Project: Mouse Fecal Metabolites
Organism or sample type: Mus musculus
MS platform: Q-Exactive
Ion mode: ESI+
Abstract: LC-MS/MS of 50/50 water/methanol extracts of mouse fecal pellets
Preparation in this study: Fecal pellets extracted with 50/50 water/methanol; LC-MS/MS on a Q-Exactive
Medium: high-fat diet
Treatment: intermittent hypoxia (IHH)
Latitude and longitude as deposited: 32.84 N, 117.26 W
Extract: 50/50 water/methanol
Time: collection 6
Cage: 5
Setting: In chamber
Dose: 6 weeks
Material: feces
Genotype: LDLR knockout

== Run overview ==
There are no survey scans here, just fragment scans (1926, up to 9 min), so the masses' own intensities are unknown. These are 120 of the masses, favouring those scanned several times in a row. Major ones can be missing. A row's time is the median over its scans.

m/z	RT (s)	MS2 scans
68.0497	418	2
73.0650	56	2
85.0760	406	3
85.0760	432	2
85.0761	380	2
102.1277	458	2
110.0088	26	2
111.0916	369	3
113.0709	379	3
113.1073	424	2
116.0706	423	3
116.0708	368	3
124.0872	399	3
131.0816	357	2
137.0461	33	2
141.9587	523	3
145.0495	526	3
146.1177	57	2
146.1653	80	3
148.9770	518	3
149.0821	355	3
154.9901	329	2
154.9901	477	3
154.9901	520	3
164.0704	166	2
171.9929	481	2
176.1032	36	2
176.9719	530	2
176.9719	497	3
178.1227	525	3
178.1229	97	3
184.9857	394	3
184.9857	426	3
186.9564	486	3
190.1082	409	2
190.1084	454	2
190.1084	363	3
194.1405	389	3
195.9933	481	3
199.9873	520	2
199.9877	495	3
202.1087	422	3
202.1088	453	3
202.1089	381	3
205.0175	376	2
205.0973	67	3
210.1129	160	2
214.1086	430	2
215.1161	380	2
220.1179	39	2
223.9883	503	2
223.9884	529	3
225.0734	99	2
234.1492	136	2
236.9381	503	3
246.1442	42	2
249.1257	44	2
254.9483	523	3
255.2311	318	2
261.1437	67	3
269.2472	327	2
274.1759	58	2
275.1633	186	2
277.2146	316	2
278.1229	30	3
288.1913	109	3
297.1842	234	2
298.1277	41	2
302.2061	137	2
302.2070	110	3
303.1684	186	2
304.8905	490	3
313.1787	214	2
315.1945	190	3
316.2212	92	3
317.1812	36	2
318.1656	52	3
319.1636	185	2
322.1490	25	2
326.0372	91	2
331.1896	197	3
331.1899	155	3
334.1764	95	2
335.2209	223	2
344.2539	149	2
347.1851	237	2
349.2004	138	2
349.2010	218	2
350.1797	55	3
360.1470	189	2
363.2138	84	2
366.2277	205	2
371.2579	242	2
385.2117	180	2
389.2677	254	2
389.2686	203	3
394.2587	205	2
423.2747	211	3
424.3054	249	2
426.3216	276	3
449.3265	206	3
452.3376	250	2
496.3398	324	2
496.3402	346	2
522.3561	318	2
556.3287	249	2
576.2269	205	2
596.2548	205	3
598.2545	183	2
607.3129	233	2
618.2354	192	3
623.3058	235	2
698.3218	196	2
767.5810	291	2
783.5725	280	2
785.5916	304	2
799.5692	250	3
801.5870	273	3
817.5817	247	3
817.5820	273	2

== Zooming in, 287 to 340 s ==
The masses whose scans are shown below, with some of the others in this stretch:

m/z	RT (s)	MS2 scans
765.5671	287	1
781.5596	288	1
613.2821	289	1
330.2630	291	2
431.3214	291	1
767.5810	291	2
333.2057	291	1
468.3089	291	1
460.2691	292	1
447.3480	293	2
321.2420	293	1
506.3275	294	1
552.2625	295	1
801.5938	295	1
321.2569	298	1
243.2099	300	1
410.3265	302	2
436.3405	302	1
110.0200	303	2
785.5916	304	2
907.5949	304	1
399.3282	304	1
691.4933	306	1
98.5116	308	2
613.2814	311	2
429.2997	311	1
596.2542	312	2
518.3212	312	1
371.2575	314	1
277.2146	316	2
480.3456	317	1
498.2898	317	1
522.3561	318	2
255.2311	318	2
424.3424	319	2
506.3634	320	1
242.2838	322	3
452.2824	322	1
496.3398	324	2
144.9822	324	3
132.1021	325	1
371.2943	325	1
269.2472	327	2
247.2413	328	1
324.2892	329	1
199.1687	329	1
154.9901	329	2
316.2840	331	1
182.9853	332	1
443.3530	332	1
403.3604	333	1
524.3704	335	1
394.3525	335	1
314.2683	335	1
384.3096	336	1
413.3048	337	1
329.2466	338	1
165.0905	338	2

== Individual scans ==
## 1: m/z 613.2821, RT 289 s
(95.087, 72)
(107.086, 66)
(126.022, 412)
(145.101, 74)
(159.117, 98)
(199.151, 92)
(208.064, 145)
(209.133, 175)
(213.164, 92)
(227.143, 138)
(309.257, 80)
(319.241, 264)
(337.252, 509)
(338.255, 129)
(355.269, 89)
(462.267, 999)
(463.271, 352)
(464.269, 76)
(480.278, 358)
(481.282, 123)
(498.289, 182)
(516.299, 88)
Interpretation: Tentatively 3-Sulfocholyltaurine, CC(CCC(=O)NCCS(=O)(=O)O)C1CCC2C3C(O)CC4CC(OS(=O)(=O)O)CCC4(C)C3CC(O)C12C or a related isomer (C26H45NO10S2, [M+NH4]+). Class: Steroids and steroid derivatives.
Structure candidates for C26H45NO10S2 [M+NH4]+, most likely first: 3-Sulfocholyltaurine, CC(CCC(=O)NCCS(=O)(=O)O)C1CCC2C3C(O)CC4CC(OS(=O)(=O)O)CCC4(C)C3CC(O)C12C, p=28% | CC(CCC(=O)NCCS(=O)(=O)O)C1CCC2C3C(OS(=O)(=O)O)CC4CC(O)CCC4(C)C3CC(O)C12C, p=14% | CC(CCC(=O)NCCS(=O)(=O)O)C1CCC2C3C(O)CC4CC(O)CCC4(C)C3CC(OS(=O)(=O)O)C12C (in silico), p=3% | none of these, p=55%
Peak formulas, by exact mass: 95.087 C7H11+ | 107.086 C8H11+ | 126.022 C2H8NO3S+ | 145.101 C11H13+ | 159.117 C12H15+ | 199.151 C12H23S+ | 208.064 C7H14NO4S+ | 213.164 C16H21+ | 227.143 C16H19O+ | 309.257 C23H33+ | 462.267 C22H40NO9+ loss of C4H9NOS2 | 498.289 C23H48NO6S2+ loss of C3HNO4 | 516.299 C26H46NO7S+ loss of H3NO3S

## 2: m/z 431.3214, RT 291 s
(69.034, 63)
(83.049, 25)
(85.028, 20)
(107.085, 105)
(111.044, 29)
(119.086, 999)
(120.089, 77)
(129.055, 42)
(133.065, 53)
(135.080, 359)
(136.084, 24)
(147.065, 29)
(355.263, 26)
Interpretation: Small ions: 119.086 C9H11+, 107.085 C8H11+. Tentative formulas, best first: C21H43N4O5+ 0.11. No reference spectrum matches.

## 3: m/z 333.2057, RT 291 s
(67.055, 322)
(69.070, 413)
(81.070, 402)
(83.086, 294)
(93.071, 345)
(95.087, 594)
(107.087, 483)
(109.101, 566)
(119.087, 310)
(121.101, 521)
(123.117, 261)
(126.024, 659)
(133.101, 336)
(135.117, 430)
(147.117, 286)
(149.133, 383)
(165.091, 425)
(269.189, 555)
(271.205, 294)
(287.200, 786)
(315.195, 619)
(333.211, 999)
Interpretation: Losses from the precursor: H2O to 315.195, CH2O2 to 287.200, CH2O2 + H2O to 269.189. Small ions: 149.133 C11H17+, 147.117 C11H15+, 135.117 C10H15+, 133.101 C10H13+, 123.117 C9H15+, 121.101 C9H13+, 109.101 C8H13+, 107.087 C8H11+, 95.087 C7H11+, 93.071 C7H9+, 83.086 C6H11+, 81.070 C6H9+, 69.070 C5H9+, 67.055 C5H7+. No confident formula. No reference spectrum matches.

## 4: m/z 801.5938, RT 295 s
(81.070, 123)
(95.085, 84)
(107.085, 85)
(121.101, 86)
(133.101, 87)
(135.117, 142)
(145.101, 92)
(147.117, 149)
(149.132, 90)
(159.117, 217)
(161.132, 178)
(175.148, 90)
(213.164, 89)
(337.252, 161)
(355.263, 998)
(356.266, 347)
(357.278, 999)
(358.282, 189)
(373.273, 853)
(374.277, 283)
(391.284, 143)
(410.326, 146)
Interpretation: Small ions: 161.132 C12H17+, 159.117 C12H15+, 149.132 C11H17+, 147.117 C11H15+, 145.101 C11H13+, 135.117 C10H15+, 133.101 C10H13+, 121.101 C9H13+, 107.085 C8H11+, 95.085 C7H11+, 81.070 C6H9+. No confident formula. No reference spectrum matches.

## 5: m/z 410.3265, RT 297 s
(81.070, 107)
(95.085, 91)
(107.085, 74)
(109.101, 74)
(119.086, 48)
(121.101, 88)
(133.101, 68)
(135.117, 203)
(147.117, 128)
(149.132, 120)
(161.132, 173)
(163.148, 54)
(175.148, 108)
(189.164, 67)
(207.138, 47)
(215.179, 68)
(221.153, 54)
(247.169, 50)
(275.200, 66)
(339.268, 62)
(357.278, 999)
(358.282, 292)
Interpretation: [M+NH4]+ of C24H40O4; probably Deoxycholic acid, CC(CCC(=O)O)C1CCC2C3CCC4CC(O)CCC4(C)C3CC(O)C12C or a near isomer. Class: Steroids and steroid derivatives.
Structure candidates for C24H40O4 [M+NH4]+, most likely first: Deoxycholic acid, CC(CCC(=O)O)C1CCC2C3CCC4CC(O)CCC4(C)C3CC(O)C12C, p=41% | Hyodeoxycholic acid, CC(CCC(=O)O)C1CCC2C3CC(O)C4CC(O)CCC4(C)C3CCC12C, p=8% | ChenoDeoxyCholic acid, CC(CCC(=O)O)C1CCC2C3C(O)CC4CC(O)CCC4(C)C3CCC12C, p=8% | CC(CCC(=O)O)C1CCC2C3CCC4CC(O)CCC4(C)C3C(O)CC12C, p=4% | 11beta,12beta-Dihydroxy-5beta-cholan-24-oic Acid, CC(CCC(=O)O)C1CCC2C3CCC4CCCCC4(C)C3C(O)C(O)C12C, p=4% | none of these, p=35%
Peak formulas, by exact mass: 81.070 C6H9+ | 95.085 C7H11+ | 107.085 C8H11+ | 109.101 C8H13+ | 119.086 C9H11+ | 121.101 C9H13+ | 133.101 C10H13+ | 135.117 C10H15+ | 147.117 C11H15+ | 149.132 C11H17+ | 161.132 C12H17+ | 163.148 C12H19+ | 175.148 C13H19+ | 189.164 C14H21+ | 207.138 C13H19O2+ | 215.179 C16H23+ | 221.153 C14H21O2+ loss of C10H23NO2 | 339.268 C24H35O+ | 357.278 C24H37O2+ loss of 2 H2O + NH3

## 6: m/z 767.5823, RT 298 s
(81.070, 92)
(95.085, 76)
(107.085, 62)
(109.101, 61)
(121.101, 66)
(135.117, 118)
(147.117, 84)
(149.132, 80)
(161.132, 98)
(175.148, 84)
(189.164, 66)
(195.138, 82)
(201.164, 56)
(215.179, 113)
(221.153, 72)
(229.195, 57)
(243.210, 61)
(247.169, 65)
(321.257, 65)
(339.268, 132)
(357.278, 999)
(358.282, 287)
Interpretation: Tentatively CC(CCC(=O)OC1CCC2(C)C(CCC3C2CC(O)C2(C)C(C(C)CCC(=O)O)CCC32)C1)C1CCC2C3CCC4CC(O)CCC4(C)C3CC(O)C12C or a related isomer (C48H78O7, [M+H]+). Class: Steroids and steroid derivatives.
Peak formulas, by exact mass: 81.070 C6H9+ | 95.085 C7H11+ | 107.085 C8H11+ | 109.101 C8H13+ | 121.101 C9H13+ | 135.117 C10H15+ | 147.117 C11H15+ | 149.132 C11H17+ | 161.132 C12H17+ | 175.148 C13H19+ | 189.164 C14H21+ | 195.138 C12H19O2+ | 201.164 C15H21+ | 215.179 C16H23+ | 221.153 C14H21O2+ | 229.195 C17H25+ | 243.210 C18H27+ | 247.169 C16H23O2+ | 321.257 C24H33+ | 339.268 C24H35O+ | 357.278 C24H37O2+

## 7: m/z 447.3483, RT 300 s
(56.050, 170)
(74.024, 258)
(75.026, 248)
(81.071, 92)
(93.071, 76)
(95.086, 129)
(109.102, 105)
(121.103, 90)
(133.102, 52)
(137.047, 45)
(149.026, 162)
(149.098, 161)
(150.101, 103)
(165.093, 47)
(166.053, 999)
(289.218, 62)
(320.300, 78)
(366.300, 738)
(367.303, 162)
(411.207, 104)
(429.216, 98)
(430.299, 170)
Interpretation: Best ion formula, uncertain: C28H47O4+. This scan alone may not settle the call. Some main peaks are unassigned, so the spectrum may be mixed.

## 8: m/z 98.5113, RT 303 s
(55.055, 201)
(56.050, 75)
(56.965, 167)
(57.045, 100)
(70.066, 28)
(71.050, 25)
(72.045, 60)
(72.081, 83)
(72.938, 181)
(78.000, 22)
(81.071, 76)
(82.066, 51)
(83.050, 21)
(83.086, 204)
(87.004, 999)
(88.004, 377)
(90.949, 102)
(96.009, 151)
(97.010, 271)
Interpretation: No confident formula. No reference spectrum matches.

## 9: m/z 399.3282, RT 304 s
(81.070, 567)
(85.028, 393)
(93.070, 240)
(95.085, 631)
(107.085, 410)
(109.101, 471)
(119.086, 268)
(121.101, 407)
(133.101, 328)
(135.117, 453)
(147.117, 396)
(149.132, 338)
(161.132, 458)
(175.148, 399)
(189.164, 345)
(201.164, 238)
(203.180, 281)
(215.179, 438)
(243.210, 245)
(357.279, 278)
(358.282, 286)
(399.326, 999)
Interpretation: C27H43O2+; most likely C27H46O4 as [M+H-2H2O]+. No structure assigned. Class: Steroids and steroid derivatives.
Structure candidates, most likely first: 3beta,7beta-Dihydroxy-5beta-cholestan-26-oic acid, CC(CCCC(C)C1CCC2C3C(O)CC4CC(O)CCC4(C)C3CCC12C)C(=O)O as [M+H-2H2O]+, p=21% | 3-hydroxy-5-cholestenoic acid, CC(CCCC(C)C1CCC2C3CC=C4CC(O)CCC4(C)C3CCC12C)C(=O)O as [M+H-H2O]+, p=20% | none of these, p=59%
Peak formulas, by exact mass: 81.070 C6H9+ | 85.028 C4H5O2+ | 93.070 C7H9+ | 95.085 C7H11+ | 107.085 C8H11+ | 109.101 C8H13+ | 119.086 C9H11+ | 121.101 C9H13+ | 133.101 C10H13+ | 135.117 C10H15+ | 147.117 C11H15+ | 149.132 C11H17+ | 161.132 C12H17+ | 175.148 C13H19+ | 189.164 C14H21+ | 201.164 C15H21+ loss of C12H22O2 | 203.180 C15H23+ loss of C12H20O2 | 215.179 C16H23+ loss of C11H20O2 | 243.210 C18H27+ loss of C9H16O2 | 357.279 C24H37O2+ loss of C3H6 | 399.326 C27H43O2+ (precursor)

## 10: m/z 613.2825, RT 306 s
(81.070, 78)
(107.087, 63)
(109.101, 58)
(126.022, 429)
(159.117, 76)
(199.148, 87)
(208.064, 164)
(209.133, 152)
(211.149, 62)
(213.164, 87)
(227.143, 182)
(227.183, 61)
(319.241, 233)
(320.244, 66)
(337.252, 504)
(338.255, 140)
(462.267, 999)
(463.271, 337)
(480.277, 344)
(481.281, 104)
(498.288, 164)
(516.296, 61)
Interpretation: Tentatively 3-Sulfocholyltaurine, CC(CCC(=O)NCCS(=O)(=O)O)C1CCC2C3C(O)CC4CC(OS(=O)(=O)O)CCC4(C)C3CC(O)C12C or a related isomer (C26H45NO10S2, [M+NH4]+). Class: Steroids and steroid derivatives.
Structure candidates for C26H45NO10S2 [M+NH4]+, most likely first: 3-Sulfocholyltaurine, CC(CCC(=O)NCCS(=O)(=O)O)C1CCC2C3C(O)CC4CC(OS(=O)(=O)O)CCC4(C)C3CC(O)C12C, p=28% | CC(CCC(=O)NCCS(=O)(=O)O)C1CCC2C3C(OS(=O)(=O)O)CC4CC(O)CCC4(C)C3CC(O)C12C, p=14% | CC(CCC(=O)NCCS(=O)(=O)O)C1CCC2C3C(O)CC4CC(O)CCC4(C)C3CC(OS(=O)(=O)O)C12C (in silico), p=3% | none of these, p=55%
Peak formulas, by exact mass: 81.070 C6H9+ | 109.101 C8H13+ | 126.022 C2H8NO3S+ | 159.117 C12H15+ | 199.148 C15H19+ | 208.064 C7H14NO4S+ | 211.149 C16H19+ | 213.164 C16H21+ | 227.143 C16H19O+ | 227.183 C14H27S+ | 462.267 C22H40NO9+ loss of C4H9NOS2 | 480.277 C22H42NO10+ loss of C4H7NS2

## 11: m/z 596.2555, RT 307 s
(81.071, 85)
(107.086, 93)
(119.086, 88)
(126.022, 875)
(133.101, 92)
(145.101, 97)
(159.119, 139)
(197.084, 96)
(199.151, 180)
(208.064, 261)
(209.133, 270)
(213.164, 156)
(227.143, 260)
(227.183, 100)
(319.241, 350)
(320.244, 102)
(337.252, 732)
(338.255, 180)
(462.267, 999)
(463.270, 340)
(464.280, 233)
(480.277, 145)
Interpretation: Tentatively 3-Sulfocholyltaurine, CC(CCC(=O)NCCS(=O)(=O)O)C1CCC2C3C(O)CC4CC(OS(=O)(=O)O)CCC4(C)C3CC(O)C12C or a related isomer (C26H45NO10S2, [M+H]+). Class: Steroids and steroid derivatives.
Structure candidates for C26H45NO10S2 [M+H]+, most likely first: 3-Sulfocholyltaurine, CC(CCC(=O)NCCS(=O)(=O)O)C1CCC2C3C(O)CC4CC(OS(=O)(=O)O)CCC4(C)C3CC(O)C12C, p=40% | CC(CCC(=O)NCCS(=O)(=O)O)C1CCC2C3C(OS(=O)(=O)O)CC4CC(O)CCC4(C)C3CC(O)C12C, p=13% | CC(CCC(=O)NCCS(=O)(=O)O)C1CCC2C3C(OS(=O)(=O)O)C(O)C4CC(O)CCC4(C)C3CCC12C, p=6% | none of these, p=41%
Peak formulas, by exact mass: 81.071 C6H9+ | 107.086 C8H11+ | 119.086 C9H11+ | 126.022 C2H8NO3S+ | 133.101 C10H13+ | 145.101 C11H13+ | 197.084 C7H17O4S+ | 199.151 C12H23S+ | 208.064 C7H14NO4S+ | 209.133 C16H17+ | 213.164 C16H21+ | 227.143 C16H19O+ | 227.183 C14H27S+ | 319.241 C24H31+ | 337.252 C24H33O+ | 462.267 C22H40NO9+ loss of C4H6OS2

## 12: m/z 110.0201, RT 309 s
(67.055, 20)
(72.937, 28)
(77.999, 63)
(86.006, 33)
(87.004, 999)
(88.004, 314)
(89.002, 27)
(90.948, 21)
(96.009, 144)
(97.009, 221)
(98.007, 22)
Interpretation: Reads as inorganic or metal-containing ion. This scan alone may not settle the call.

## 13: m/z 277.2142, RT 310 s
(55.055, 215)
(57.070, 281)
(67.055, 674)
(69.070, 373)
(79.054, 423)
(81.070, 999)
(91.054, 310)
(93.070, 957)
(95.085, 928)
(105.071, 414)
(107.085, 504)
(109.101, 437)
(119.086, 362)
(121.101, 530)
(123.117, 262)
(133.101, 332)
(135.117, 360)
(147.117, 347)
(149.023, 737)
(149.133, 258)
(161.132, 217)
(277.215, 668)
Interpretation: Ion formula C16H30NaO2+; adduct and structure open. This ion alone may not settle the call.
Peak formulas, by exact mass: 55.055 C4H7+ | 57.070 C4H9+ | 67.055 C5H7+ | 69.070 C5H9+ | 79.054 C6H7+ | 81.070 C6H9+ loss of C10H21NaO2 | 91.054 C7H7+ | 93.070 C7H9+ | 95.085 C7H11+ loss of C9H19NaO2 | 107.085 C8H11+ | 109.101 C8H13+ loss of C8H17NaO2 | 119.086 C9H11+ | 121.101 C9H13+ | 123.117 C9H15+ loss of C7H15NaO2 | 133.101 C10H13+ | 135.117 C10H15+ | 147.117 C11H15+ | 149.133 C11H17+ | 277.215 C16H30NaO2+ (precursor)

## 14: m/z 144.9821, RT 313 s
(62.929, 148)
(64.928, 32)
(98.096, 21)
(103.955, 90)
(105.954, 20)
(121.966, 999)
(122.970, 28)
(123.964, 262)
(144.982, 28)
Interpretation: Reads as inorganic or metal-containing ion.

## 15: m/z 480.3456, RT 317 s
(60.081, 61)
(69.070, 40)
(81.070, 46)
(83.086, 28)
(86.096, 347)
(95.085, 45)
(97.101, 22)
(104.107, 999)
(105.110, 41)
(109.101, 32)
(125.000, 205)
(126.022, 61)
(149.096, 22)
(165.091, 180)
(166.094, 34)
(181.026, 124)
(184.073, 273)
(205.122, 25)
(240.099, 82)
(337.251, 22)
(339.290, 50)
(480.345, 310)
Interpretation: C24H51NO6P+; most likely C24H50NO6P as [M+H]+. No structure assigned. Class: Glycerophospholipids.
Peak formulas, by exact mass: 60.081 C3H10N+ | 81.070 C6H9+ | 86.096 C5H12N+ | 95.085 C7H11+ | 104.107 C5H14NO+ | 125.000 C2H6O4P+ | 165.091 C10H13O2+ | 181.026 C5H10O5P+ | 184.073 C5H15NO4P+ | 240.099 C8H19NO5P+ | 339.290 C21H39O3+ | 480.345 C24H51NO6P+ (precursor)

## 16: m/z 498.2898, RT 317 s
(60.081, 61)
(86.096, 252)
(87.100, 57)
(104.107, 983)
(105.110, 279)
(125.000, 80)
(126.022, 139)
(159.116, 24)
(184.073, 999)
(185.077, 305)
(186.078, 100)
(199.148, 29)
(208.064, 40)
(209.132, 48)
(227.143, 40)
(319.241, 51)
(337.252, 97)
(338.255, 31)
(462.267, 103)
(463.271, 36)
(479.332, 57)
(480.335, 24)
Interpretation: Losses from the precursor: 2 H2O to 462.267. Small ions: 104.107 C5H14NO+, 86.096 C5H12N+, 60.081 C3H10N+. Possible markers: 104.107 (choline). No confident formula. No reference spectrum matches.

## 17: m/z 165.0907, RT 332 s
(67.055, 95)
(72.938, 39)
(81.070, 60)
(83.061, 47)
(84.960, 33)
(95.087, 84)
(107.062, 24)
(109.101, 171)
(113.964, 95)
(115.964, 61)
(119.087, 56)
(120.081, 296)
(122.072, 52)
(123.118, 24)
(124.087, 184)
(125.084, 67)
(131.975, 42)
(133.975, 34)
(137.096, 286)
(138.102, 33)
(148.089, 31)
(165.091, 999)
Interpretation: Losses from the precursor: CO to 137.096. Small ions: 120.081 C8H10N+, 109.101 C8H13+, 95.087 C7H11+, 81.070 C6H9+, 67.055 C5H7+. Possible markers: 120.081 (phenylalanine immonium). No confident formula. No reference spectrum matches.

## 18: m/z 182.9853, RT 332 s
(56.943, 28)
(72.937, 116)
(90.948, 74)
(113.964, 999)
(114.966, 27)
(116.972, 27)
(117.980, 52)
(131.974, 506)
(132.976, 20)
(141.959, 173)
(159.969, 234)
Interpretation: Reads as inorganic or metal-containing ion.

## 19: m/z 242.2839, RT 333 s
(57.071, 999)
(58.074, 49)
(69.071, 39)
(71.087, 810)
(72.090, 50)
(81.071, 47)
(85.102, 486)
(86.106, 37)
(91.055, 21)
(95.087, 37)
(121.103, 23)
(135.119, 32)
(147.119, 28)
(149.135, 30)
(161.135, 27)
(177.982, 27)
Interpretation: Tentative formulas, best first: C16H36N+ 0.81. If C16H36N+: assigned product ions: 85.102 C6H13+, 71.087 C5H11+, 57.071 C4H9+. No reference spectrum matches.

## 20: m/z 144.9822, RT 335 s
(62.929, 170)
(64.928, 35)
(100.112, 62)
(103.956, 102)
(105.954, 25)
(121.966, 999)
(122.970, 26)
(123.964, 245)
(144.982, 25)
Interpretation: Reads as inorganic or metal-containing ion.

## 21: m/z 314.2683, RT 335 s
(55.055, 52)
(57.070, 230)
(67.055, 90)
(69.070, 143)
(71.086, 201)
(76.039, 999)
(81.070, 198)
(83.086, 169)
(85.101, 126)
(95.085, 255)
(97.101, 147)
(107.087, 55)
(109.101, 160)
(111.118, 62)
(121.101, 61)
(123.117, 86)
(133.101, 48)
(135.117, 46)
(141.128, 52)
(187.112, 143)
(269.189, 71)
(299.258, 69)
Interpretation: Level 3: C18H35NO3 | [M+H]+ | N-palmitoylglycine or isomer | CCCCCCCCCCCCCCCC(=O)NCC(=O)O Chain isomers are possible. Class: Organic acids and derivatives / Carboxylic acids and derivatives.
Peak formulas, by exact mass: 55.055 C4H7+ | 57.070 C4H9+ | 67.055 C5H7+ | 69.070 C5H9+ | 71.086 C5H11+ | 76.039 C2H6NO2+ | 81.070 C6H9+ | 83.086 C6H11+ | 85.101 C6H13+ | 95.085 C7H11+ | 97.101 C7H13+ | 109.101 C8H13+ | 123.117 C9H15+ loss of C9H21NO3

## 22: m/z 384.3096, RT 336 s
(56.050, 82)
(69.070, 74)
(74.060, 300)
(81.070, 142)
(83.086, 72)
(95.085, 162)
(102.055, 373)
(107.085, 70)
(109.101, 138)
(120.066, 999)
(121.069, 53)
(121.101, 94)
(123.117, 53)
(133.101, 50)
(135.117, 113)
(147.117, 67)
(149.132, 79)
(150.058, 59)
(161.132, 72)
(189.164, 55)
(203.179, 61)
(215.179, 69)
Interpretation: Tentative: FA 18:1 amide of threonine (C22H41NO4, [M+H]+). The isomer FA 18:1 amide of homoserine fits about as well. Class: N-acyl amide.
Peak formulas, by exact mass: 56.050 C3H6N+ | 69.070 C5H9+ | 74.060 C3H8NO+ | 81.070 C6H9+ | 83.086 C6H11+ | 95.085 C7H11+ | 102.055 C4H8NO2+ | 107.085 C8H11+ | 109.101 C8H13+ | 120.066 C4H10NO3+ | 121.101 C9H13+ | 123.117 C9H15+ | 135.117 C10H15+ | 149.132 C11H17+

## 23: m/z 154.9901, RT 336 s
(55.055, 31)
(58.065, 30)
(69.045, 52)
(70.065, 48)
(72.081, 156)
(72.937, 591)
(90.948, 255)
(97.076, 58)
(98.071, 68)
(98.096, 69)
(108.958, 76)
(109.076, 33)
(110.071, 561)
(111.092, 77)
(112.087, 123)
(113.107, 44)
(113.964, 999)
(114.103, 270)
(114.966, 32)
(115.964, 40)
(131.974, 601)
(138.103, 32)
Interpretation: Likely iron adduct ion: FeC4H7N2O+.

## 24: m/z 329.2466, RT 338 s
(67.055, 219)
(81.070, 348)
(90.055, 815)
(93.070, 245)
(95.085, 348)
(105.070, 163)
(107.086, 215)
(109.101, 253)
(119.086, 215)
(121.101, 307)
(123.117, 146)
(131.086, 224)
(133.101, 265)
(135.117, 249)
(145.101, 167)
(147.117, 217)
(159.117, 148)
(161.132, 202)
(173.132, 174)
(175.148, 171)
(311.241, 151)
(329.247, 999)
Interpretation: Ion formula C22H33O2+; adduct and structure open. Class: Fatty Acyls.
Peak formulas, by exact mass: 67.055 C5H7+ | 81.070 C6H9+ | 93.070 C7H9+ | 95.085 C7H11+ | 105.070 C8H9+ | 107.086 C8H11+ | 109.101 C8H13+ | 119.086 C9H11+ | 121.101 C9H13+ | 123.117 C9H15+ | 131.086 C10H11+ loss of C12H22O2 | 133.101 C10H13+ loss of C12H20O2 | 135.117 C10H15+ loss of C12H18O2 | 145.101 C11H13+ loss of C11H20O2 | 147.117 C11H15+ loss of C11H18O2 | 159.117 C12H15+ loss of C10H18O2 | 161.132 C12H17+ loss of C10H16O2 | 173.132 C13H17+ loss of C9H16O2 | 175.148 C13H19+ loss of C9H14O2 | 329.247 C22H33O2+ (precursor)

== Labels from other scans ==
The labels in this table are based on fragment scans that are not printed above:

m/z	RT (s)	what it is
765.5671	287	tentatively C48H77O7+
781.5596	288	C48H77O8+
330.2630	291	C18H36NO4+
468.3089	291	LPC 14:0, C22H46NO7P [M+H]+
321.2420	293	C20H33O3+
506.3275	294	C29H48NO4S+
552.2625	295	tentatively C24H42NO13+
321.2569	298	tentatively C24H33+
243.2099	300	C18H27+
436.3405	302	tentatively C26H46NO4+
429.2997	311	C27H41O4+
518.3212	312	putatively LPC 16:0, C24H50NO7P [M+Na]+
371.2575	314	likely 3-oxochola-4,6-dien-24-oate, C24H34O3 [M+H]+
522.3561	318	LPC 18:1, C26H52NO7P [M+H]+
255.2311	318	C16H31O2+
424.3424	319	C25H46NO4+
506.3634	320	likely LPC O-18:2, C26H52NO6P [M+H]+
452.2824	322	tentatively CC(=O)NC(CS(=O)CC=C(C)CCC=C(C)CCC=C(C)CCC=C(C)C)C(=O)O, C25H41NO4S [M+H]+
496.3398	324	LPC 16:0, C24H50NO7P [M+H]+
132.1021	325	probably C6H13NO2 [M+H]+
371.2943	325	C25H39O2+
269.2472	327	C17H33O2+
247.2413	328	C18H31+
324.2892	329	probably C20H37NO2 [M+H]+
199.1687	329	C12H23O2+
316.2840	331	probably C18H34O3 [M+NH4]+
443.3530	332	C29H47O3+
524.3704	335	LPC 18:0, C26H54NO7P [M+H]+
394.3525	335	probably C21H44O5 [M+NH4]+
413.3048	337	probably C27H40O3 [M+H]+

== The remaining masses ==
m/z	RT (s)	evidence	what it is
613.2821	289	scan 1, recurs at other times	tentatively 3-Sulfocholyltaurine or an isomer, C26H45NO10S2 [M+NH4]+ (perhaps background, or a peak's tail)
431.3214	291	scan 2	unlabelled
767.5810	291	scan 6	tentatively CC(CCC(=O)OC1CCC2(C)C(CCC3C2CC(O)C2(C)C(C(C)CCC(=O)O)CCC32)C1)C1CCC2C3CCC4CC(O)CCC4(C)C3CC(O)C12C or an isomer, C48H78O7 [M+H]+
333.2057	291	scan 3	unlabelled
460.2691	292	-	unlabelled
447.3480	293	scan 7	tentatively C28H47O4+ (the spectrum may be mixed)
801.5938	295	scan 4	unlabelled
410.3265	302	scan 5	likely Deoxycholic acid or an isomer, C24H40O4 [M+NH4]+
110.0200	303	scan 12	probably an inorganic or metal-containing ion
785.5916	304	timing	probably [2M+H]+ of the molecule that gives 410.3265 (likely Deoxycholic acid or an isomer)
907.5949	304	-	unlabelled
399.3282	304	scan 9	probably C27H46O4 [M+H-2H2O]+
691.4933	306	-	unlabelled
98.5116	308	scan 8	unlabelled
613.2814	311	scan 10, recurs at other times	tentatively 3-Sulfocholyltaurine or an isomer, C26H45NO10S2 [M+NH4]+ (perhaps background, or a peak's tail)
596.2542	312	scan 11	tentatively 3-Sulfocholyltaurine or an isomer, C26H45NO10S2 [M+H]+
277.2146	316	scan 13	probably C16H30NaO2+
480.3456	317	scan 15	probably C24H50NO6P [M+H]+
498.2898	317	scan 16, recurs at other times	unlabelled (perhaps background, or a peak's tail)
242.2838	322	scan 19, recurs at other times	unlabelled (perhaps background, or a peak's tail)
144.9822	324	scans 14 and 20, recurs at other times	probably an inorganic or metal-containing ion (perhaps background, or a peak's tail)
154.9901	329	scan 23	probably an iron adduct ion
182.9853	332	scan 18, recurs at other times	probably an inorganic or metal-containing ion (perhaps background, or a peak's tail)
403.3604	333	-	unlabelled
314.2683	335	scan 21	tentatively N-palmitoylglycine or an isomer, C18H35NO3 [M+H]+
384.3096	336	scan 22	tentatively FA 18:1 amide of threonine or an isomer, C22H41NO4 [M+H]+
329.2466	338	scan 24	C22H33O2+
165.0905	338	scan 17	unlabelled

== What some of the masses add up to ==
- At 302 s, 2 masses probably come from one molecule, likely Deoxycholic acid or an isomer (C24H40O4): 410.3265 [M+NH4]+ and 785.5916 [2M+H]+.